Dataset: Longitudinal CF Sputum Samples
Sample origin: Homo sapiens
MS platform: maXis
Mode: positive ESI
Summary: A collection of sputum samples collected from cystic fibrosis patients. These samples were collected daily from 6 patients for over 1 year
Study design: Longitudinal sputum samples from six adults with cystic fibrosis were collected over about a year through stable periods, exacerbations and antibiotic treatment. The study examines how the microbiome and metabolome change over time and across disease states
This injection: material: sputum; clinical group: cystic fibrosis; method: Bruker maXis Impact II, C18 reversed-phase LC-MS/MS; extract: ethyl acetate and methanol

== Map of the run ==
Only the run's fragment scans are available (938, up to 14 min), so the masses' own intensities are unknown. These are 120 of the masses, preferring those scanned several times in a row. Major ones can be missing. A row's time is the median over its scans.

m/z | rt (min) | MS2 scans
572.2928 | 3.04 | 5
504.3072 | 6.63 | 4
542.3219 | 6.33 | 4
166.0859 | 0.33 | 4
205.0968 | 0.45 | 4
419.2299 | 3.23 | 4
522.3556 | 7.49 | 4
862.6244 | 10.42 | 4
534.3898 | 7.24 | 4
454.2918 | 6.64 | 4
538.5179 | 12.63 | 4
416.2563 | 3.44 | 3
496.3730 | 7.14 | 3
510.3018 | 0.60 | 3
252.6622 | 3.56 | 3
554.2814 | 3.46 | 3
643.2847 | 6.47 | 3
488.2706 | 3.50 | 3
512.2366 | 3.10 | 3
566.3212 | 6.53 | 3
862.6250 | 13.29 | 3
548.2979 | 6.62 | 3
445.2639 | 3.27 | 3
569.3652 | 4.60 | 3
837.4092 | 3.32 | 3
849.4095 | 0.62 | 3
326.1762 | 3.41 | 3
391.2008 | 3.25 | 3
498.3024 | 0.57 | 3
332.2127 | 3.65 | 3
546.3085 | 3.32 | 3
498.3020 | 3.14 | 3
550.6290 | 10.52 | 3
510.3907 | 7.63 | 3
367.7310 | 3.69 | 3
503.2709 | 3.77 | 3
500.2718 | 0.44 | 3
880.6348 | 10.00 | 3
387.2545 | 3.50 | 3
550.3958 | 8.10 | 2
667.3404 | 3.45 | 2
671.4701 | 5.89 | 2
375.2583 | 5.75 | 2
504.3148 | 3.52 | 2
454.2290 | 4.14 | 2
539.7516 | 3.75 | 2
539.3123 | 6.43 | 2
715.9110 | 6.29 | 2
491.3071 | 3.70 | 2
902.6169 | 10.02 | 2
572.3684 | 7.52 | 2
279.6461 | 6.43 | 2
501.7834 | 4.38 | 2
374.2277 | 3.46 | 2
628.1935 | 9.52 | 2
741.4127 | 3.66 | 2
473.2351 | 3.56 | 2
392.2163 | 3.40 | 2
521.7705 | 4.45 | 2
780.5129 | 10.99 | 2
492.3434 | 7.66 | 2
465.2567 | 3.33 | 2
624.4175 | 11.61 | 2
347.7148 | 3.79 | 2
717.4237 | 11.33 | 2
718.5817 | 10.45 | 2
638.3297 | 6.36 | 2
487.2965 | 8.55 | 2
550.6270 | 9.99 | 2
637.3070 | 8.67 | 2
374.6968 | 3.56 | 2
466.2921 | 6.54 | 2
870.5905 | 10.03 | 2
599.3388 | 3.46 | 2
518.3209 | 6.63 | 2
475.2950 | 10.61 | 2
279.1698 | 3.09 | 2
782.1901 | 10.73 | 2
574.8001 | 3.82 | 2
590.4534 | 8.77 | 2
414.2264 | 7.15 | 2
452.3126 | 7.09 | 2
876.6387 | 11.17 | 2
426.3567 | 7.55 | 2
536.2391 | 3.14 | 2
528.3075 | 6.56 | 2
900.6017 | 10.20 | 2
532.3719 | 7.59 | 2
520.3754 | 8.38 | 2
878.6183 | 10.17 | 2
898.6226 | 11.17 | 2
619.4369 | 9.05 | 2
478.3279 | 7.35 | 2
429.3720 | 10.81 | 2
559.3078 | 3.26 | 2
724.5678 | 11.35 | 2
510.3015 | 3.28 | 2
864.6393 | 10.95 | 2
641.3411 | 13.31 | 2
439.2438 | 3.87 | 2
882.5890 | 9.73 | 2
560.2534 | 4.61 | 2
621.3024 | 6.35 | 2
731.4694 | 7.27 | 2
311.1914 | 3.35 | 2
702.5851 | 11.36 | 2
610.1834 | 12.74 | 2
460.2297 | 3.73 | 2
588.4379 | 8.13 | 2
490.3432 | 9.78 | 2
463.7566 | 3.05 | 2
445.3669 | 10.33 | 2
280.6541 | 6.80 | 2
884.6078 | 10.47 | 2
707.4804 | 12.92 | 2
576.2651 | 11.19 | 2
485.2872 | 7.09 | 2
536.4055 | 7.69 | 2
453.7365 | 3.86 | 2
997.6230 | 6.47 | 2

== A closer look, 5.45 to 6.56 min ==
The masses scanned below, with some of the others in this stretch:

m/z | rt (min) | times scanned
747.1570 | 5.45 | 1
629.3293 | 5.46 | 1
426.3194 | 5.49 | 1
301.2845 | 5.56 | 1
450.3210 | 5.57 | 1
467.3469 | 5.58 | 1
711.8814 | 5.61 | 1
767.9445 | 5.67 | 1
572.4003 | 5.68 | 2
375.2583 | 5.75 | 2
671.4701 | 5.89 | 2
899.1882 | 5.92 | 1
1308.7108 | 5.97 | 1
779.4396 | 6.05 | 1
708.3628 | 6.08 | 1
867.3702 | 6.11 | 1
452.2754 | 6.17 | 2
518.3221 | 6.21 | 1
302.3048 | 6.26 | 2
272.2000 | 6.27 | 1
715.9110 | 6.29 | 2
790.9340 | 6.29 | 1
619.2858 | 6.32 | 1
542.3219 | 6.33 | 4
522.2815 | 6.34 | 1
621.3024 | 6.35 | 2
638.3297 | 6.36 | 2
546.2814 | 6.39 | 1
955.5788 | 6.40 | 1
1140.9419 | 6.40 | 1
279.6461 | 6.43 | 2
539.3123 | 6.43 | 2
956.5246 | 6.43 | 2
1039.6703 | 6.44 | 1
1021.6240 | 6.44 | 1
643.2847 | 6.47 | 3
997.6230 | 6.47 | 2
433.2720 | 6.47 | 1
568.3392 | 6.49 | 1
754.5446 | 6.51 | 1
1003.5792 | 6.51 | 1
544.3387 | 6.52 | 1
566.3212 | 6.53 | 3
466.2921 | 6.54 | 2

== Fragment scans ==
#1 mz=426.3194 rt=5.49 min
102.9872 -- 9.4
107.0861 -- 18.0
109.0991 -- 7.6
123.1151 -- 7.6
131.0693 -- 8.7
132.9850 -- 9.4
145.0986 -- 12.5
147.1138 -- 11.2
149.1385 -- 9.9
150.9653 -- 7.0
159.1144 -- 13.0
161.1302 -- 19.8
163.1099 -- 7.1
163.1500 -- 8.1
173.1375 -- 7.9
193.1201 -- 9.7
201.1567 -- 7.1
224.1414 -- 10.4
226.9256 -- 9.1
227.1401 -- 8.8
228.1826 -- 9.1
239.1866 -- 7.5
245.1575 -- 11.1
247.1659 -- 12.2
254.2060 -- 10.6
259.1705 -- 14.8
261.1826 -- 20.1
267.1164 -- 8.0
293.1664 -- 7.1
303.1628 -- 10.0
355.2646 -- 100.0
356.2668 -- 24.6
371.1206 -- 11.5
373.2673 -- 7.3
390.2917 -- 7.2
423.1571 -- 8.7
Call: Ion formula probably C24H44NO5+. Much of the strong signal is not assigned to this ion.

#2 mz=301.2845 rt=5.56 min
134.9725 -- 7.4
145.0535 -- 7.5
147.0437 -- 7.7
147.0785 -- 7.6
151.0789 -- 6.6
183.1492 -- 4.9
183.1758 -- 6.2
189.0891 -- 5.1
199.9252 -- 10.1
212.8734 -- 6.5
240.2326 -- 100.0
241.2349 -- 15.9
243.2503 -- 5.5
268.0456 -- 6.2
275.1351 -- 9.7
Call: [M+H]+ of C17H36N2O2; probably lauramidopropyl dimethylamine oxide, CCCCCCCCCCCC(=O)NCCC[N+](C)(C)[O-] or a near isomer. Confidence 0.70. Likely class: Fatty Acyls. This scan alone may not settle the call.
Assigned peaks:
  m/z 240.2326 C15H30NO+ (loss of C2H7NO)

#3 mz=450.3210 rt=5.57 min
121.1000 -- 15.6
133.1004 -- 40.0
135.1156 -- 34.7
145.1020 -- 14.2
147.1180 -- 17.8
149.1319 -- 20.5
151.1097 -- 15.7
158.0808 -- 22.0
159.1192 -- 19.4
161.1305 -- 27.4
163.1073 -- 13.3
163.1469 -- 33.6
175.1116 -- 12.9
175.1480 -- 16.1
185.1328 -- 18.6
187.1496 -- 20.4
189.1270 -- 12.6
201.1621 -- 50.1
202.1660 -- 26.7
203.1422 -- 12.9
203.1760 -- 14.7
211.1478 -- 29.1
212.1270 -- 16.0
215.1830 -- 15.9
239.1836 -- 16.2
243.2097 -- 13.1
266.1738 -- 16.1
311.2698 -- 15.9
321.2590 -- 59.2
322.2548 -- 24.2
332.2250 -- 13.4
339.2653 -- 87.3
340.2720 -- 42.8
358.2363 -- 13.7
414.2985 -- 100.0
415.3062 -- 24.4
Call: Ion formula probably C26H44NO5+. This scan alone may not settle the call.

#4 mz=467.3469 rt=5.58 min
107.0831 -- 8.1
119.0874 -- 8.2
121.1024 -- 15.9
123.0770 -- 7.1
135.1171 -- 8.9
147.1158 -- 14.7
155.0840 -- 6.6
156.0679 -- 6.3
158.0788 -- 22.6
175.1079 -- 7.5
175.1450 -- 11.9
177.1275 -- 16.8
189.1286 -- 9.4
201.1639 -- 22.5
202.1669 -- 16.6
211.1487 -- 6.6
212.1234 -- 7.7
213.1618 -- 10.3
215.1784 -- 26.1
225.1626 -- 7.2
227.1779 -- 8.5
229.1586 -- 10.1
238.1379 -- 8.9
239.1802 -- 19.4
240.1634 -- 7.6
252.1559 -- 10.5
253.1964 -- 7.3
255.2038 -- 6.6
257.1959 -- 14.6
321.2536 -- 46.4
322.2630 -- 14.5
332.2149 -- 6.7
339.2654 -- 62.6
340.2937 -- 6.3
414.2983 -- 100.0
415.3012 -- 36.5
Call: [M+NH4]+ of C26H43NO5; a weak lead is Glycoursodeoxycholic acid, CC(CCC(=O)NCC(=O)O)C1CCC2C3C(O)CC4CC(O)CCC4(C)C3CCC12C or something close to it. This ion alone may not settle the call. Confidence 0.58.
Assigned peaks:
  m/z 414.2983 C26H40NO3+ (loss of 2 H2O + NH3)
  m/z 321.2536 C19H33N2O2+ (loss of C7H14O3)
  m/z 229.1586 C16H21O+
  m/z 227.1779 C17H23+
  m/z 225.1626 C17H21+
  m/z 215.1784 C16H23+
  m/z 201.1639 C15H21+
  m/z 177.1275 C12H17O+
  m/z 175.1079 C7H15N2O3+
  m/z 147.1158 C11H15+
  m/z 135.1171 C10H15+
  m/z 123.0770 C3H11N2O3+

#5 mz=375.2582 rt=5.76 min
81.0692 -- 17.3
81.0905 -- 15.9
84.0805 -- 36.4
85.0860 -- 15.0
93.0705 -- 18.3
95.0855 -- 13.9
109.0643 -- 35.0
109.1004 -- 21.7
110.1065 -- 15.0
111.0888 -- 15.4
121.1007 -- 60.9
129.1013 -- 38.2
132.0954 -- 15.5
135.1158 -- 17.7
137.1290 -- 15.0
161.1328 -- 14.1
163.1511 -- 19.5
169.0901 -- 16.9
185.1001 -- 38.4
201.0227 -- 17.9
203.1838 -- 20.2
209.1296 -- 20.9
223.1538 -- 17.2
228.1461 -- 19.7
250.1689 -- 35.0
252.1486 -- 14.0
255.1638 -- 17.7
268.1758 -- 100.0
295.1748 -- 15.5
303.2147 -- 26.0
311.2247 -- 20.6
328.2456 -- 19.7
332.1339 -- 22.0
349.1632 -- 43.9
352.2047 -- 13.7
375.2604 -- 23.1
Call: Low-mass fragments fit 121.1007 C9H13+, 109.1004 C8H13+, 109.0643 C7H9O+, 95.0855 C7H11+, 84.0805 C5H10N+, 81.0692 C6H9+. Commonly read as 84.0805 (lysine or pipecolate immonium), though other structures fit.

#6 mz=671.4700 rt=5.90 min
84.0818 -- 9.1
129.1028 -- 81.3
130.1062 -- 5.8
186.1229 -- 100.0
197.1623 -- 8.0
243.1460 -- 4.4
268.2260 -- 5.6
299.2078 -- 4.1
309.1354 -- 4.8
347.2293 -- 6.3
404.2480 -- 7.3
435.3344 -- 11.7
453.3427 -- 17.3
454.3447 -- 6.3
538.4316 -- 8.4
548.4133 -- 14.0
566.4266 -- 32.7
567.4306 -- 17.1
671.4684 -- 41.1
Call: Likely formula C33H62N6O8 ([M+H]+, ion C33H63N6O8+). Confidence 0.80.
Assigned peaks:
  m/z 671.4684 C33H63N6O8+ (precursor)
  m/z 567.4306 C27H59N4O8+ (loss of C6H4N2)
  m/z 566.4266 C30H56N5O5+ (loss of C3H7NO3)
  m/z 548.4133 C29H58NO8+ (loss of C4H5N5)
  m/z 435.3344 C26H45NO4+•
  m/z 404.2480 C17H34N5O6+
  m/z 299.2078 C14H27N4O3+
  m/z 268.2260 C16H30NO2+
  m/z 186.1229 C8H16N3O2+
  m/z 129.1028 C6H13N2O+

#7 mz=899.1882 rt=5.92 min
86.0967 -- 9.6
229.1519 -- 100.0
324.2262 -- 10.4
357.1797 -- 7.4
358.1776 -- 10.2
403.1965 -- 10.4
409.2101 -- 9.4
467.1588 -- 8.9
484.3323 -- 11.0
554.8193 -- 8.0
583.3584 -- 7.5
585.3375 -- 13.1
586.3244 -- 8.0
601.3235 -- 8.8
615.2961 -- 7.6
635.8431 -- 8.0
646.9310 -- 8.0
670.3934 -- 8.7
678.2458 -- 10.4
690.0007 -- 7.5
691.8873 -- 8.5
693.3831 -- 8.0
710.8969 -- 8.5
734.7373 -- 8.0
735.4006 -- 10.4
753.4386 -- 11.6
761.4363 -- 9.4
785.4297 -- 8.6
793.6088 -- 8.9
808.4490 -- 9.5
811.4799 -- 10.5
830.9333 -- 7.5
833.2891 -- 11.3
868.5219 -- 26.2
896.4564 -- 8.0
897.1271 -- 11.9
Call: Low-mass fragments fit 86.0967 C5H12N+.

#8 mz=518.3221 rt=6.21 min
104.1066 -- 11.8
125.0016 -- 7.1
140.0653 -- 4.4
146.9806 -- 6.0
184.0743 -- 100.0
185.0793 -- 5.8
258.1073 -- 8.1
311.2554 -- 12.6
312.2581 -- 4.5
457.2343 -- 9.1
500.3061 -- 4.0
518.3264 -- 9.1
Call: Tentatively the lipid LPC 18:3 (C26H48NO7P, [M+H]+). This scan alone may not settle the call. Confidence 0.54.
Assigned peaks:
  m/z 518.3264 C26H49NO7P+ (precursor)
  m/z 104.1066 C5H14NO+

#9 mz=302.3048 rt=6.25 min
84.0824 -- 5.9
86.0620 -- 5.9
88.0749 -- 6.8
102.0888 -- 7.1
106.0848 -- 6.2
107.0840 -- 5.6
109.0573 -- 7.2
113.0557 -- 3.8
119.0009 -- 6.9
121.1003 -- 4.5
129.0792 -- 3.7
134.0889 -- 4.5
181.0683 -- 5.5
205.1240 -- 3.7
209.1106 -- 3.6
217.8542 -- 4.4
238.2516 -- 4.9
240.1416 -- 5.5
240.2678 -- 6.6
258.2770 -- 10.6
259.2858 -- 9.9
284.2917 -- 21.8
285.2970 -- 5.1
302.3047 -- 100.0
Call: Likely formula C18H39NO2 ([M+H]+, ion C18H40NO2+).

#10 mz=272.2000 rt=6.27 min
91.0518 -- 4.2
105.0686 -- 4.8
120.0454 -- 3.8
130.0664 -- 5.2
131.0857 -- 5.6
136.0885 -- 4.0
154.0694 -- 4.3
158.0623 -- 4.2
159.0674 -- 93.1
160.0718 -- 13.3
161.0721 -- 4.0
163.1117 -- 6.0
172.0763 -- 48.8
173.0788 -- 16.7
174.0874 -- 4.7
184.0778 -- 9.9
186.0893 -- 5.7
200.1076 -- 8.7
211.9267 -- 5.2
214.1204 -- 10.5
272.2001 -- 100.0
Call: [M+H]+ of C18H25NO; best candidate, uncertain: 2-Nonylquinolin-4(1h)-One, CCCCCCCCCc1cc(=O)c2ccccc2[nH]1. Confidence 0.68. Likely class: Quinolines and derivatives. This scan alone may not settle the call.
Structure candidates for C18H25NO [M+H]+, most likely first:
  2-Nonylquinolin-4(1h)-One, CCCCCCCCCc1cc(=O)c2ccccc2[nH]1: 0.68
  none of these: 0.32
Assigned peaks:
  m/z 272.2001 C18H26NO+ (precursor)
  m/z 172.0763 C11H10NO+ (loss of C7H16)
  m/z 163.1117 C11H15O+ (loss of C7H11N)
  m/z 159.0674 C10H9NO+•
  m/z 131.0857 C10H11+ (loss of C8H15NO)
  m/z 105.0686 C8H9+ (loss of C10H17NO)

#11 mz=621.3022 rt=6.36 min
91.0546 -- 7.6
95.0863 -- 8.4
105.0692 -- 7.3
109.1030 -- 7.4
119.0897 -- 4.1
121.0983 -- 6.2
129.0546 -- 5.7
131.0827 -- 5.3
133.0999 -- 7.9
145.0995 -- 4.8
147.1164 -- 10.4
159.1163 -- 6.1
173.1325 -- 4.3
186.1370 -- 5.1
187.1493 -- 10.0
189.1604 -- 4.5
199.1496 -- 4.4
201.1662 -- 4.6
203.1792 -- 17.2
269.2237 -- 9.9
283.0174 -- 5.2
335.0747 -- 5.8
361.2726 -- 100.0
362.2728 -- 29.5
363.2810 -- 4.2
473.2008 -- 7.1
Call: Likely the lipid LPI 20:4 (C29H49O12P, [M+H]+). Confidence 0.83.
Assigned peaks:
  m/z 361.2726 C23H37O3+
  m/z 335.0747 C16H15O8+
  m/z 203.1792 C15H23+
  m/z 173.1325 C13H17+
  m/z 159.1163 C12H15+
  m/z 147.1164 C11H15+
  m/z 133.0999 C10H13+
  m/z 129.0546 C6H9O3+
  m/z 105.0692 C8H9+
  m/z 91.0546 C7H7+

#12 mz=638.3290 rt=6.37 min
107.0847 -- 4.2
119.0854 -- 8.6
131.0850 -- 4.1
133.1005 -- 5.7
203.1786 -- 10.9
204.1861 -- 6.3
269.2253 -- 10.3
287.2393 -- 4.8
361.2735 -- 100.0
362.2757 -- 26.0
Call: Comes out with scan 11, and the two masses fit one molecule, C29H49O12P, as [M+H]+ there and [M+NH4]+ here. Likely the lipid LPI 20:4 (C29H49O12P, [M+NH4]+). Confidence 0.74.
Assigned peaks:
  m/z 361.2735 C23H37O3+
  m/z 269.2253 C20H29+
  m/z 203.1786 C15H23+
  m/z 133.1005 C10H13+
  m/z 131.0850 C10H11+
  m/z 119.0854 C9H11+
  m/z 107.0847 C8H11+

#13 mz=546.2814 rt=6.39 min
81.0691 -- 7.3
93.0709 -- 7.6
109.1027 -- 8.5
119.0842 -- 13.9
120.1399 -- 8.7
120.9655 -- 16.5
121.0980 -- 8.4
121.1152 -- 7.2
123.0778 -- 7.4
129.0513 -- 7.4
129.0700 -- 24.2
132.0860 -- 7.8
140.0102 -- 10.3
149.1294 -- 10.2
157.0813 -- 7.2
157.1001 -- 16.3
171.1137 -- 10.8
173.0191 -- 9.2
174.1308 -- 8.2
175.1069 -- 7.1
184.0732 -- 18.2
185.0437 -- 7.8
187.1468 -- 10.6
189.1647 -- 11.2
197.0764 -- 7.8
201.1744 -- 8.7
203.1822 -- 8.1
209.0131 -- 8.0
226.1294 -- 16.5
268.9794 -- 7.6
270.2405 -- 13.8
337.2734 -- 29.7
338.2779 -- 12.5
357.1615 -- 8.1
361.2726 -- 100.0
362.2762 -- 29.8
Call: Likely formula C26H44NO9P ([M+H]+, ion C26H45NO9P+). Confidence 0.76.
Assigned peaks:
  m/z 361.2726 C23H37O3+ (loss of C3H8NO6P)
  m/z 337.2734 C21H37O3+
  m/z 187.1468 C14H19+
  m/z 185.0437 C8H9O5+
  m/z 184.0732 C5H15NO4P+
  m/z 157.1001 C12H13+
  m/z 140.0102 C2H7NO4P+
  m/z 129.0700 C10H9+
  m/z 81.0691 C6H9+

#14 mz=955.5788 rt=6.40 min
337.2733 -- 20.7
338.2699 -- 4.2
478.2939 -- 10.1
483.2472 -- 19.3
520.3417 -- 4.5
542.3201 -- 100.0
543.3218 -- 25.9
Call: Ion formula probably C46H89N2O14P2+. This scan alone may not settle the call. Confidence 0.77.
Assigned peaks:
  m/z 478.2939 C30H40NO4+
  m/z 337.2733 C21H37O3+

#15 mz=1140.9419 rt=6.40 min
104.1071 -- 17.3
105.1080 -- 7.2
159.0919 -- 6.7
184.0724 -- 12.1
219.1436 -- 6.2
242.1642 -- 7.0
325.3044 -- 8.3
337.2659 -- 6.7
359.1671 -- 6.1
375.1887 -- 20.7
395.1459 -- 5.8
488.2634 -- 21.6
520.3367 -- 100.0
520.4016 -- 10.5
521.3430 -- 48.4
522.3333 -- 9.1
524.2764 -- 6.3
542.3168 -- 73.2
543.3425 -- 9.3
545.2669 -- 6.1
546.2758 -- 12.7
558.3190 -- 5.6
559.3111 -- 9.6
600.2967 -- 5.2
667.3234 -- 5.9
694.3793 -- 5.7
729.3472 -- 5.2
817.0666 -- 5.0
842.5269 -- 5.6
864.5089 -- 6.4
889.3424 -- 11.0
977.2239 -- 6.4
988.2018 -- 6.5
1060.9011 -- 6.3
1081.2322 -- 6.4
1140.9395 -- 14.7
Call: Low-mass fragments fit 159.0919 C10H11N2+, 104.1071 C5H14NO+. Commonly read as 104.1071 (choline), though other structures fit.

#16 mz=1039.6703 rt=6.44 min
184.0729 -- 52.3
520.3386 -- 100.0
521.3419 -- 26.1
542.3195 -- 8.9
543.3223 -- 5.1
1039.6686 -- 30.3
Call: Ion formula probably C52H101N2O14P2+. Much of the strong signal is not assigned to this ion.

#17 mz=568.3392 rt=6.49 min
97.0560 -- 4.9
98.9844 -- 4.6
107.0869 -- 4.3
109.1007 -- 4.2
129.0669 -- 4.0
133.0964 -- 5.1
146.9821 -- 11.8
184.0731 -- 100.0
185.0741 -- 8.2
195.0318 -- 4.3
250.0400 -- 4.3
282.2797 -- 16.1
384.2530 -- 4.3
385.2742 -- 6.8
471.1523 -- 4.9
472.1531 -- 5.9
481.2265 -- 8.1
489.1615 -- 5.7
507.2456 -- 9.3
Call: Tentatively the lipid LPC 22:6 (C30H50NO7P, [M+H]+). Confidence 0.69.
Assigned peaks:
  m/z 385.2742 C25H37O3+ (loss of C5H14NO4P)
  m/z 384.2530 C24H34NO3+
  m/z 184.0731 C5H15NO4P+
  m/z 109.1007 C8H13+
  m/z 98.9844 H4O4P+

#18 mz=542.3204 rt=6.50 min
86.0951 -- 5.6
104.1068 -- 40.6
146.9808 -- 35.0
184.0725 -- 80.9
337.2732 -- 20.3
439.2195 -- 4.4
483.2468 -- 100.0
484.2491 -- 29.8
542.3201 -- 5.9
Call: Likely formula C26H50NO7P ([M+Na]+, ion C26H50NNaO7P+). Confidence 0.84. Likely class: Glycerophospholipids.
Assigned peaks:
  m/z 542.3201 C26H50NNaO7P+ (precursor)
  m/z 483.2468 C23H41NaO7P+ (loss of C3H9N)
  m/z 439.2195 C21H37NaO6P+ (loss of C5H13NO)
  m/z 337.2732 C21H37O3+
  m/z 146.9808 C2H5NaO4P+
  m/z 104.1068 C5H14NO+

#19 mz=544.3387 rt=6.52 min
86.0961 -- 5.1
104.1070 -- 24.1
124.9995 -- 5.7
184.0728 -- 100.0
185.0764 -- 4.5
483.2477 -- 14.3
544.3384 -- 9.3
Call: Likely the lipid LPC 20:4 (C28H50NO7P, [M+H]+). Confidence 0.88.
Assigned peaks:
  m/z 544.3384 C28H51NO7P+ (precursor)
  m/z 184.0728 C5H15NO4P+
  m/z 124.9995 C2H6O4P+
  m/z 104.1070 C5H14NO+
  m/z 86.0961 C5H12N+

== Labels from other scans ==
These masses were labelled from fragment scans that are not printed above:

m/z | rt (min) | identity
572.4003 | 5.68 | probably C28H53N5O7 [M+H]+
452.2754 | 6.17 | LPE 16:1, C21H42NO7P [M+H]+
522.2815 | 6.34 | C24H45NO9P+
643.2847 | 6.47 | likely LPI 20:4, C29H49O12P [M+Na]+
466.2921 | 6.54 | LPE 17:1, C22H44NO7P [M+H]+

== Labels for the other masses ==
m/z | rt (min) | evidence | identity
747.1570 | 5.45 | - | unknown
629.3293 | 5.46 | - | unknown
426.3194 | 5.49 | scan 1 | tentatively C24H44NO5+ (the spectrum may be mixed)
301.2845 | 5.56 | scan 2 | likely lauramidopropyl dimethylamine oxide or an isomer, C17H36N2O2 [M+H]+, usually a lab contaminant
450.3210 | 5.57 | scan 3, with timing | probably [M+H]+ of the molecule that gives 467.3469 (tentatively Glycoursodeoxycholic acid or an isomer)
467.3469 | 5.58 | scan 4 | tentatively Glycoursodeoxycholic acid or an isomer, C26H43NO5 [M+NH4]+
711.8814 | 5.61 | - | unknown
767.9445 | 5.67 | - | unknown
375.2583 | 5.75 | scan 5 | unknown
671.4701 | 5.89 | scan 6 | probably C33H62N6O8 [M+H]+
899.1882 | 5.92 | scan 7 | unknown
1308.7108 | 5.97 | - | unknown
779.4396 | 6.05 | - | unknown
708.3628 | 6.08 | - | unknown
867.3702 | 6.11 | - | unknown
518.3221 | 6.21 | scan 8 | tentatively LPC 18:3, C26H48NO7P [M+H]+
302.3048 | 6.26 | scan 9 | probably C18H39NO2 [M+H]+
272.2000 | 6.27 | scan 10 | tentatively 2-Nonylquinolin-4(1h)-One, C18H25NO [M+H]+
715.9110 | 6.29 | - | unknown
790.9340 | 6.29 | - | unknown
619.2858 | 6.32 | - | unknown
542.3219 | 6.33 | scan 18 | probably C26H50NO7P [M+Na]+
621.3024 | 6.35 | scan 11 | likely LPI 20:4, C29H49O12P [M+H]+
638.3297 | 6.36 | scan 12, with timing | probably [M+NH4]+ of the molecule that gives 621.3024 (likely LPI 20:4)
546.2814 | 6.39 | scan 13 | probably C26H44NO9P [M+H]+
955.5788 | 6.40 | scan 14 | tentatively C46H89N2O14P2+
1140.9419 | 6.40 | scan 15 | unknown
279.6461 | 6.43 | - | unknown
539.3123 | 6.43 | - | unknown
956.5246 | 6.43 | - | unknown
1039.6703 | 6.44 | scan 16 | tentatively C52H101N2O14P2+ (the spectrum may be mixed)
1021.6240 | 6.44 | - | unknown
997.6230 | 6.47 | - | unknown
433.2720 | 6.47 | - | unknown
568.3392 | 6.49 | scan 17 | tentatively LPC 22:6, C30H50NO7P [M+H]+
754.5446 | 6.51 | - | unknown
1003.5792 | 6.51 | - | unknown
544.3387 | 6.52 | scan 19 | likely LPC 20:4, C28H50NO7P [M+H]+
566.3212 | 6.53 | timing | probably [M+Na]+ of the molecule that gives 544.3387 (likely LPC 20:4)

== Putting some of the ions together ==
- At 5.58 min, 2 masses probably come from one molecule, tentatively Glycoursodeoxycholic acid or an isomer (C26H43NO5): 467.3469 [M+NH4]+ and 450.3210 [M+H]+.
- At 6.35 min, 2 masses probably come from one molecule, likely LPI 20:4 (C29H49O12P): 621.3024 [M+H]+ and 638.3297 [M+NH4]+.
- At 6.52 min, 2 masses probably come from one molecule, likely LPC 20:4 (C28H50NO7P): 544.3387 [M+H]+ and 566.3212 [M+Na]+.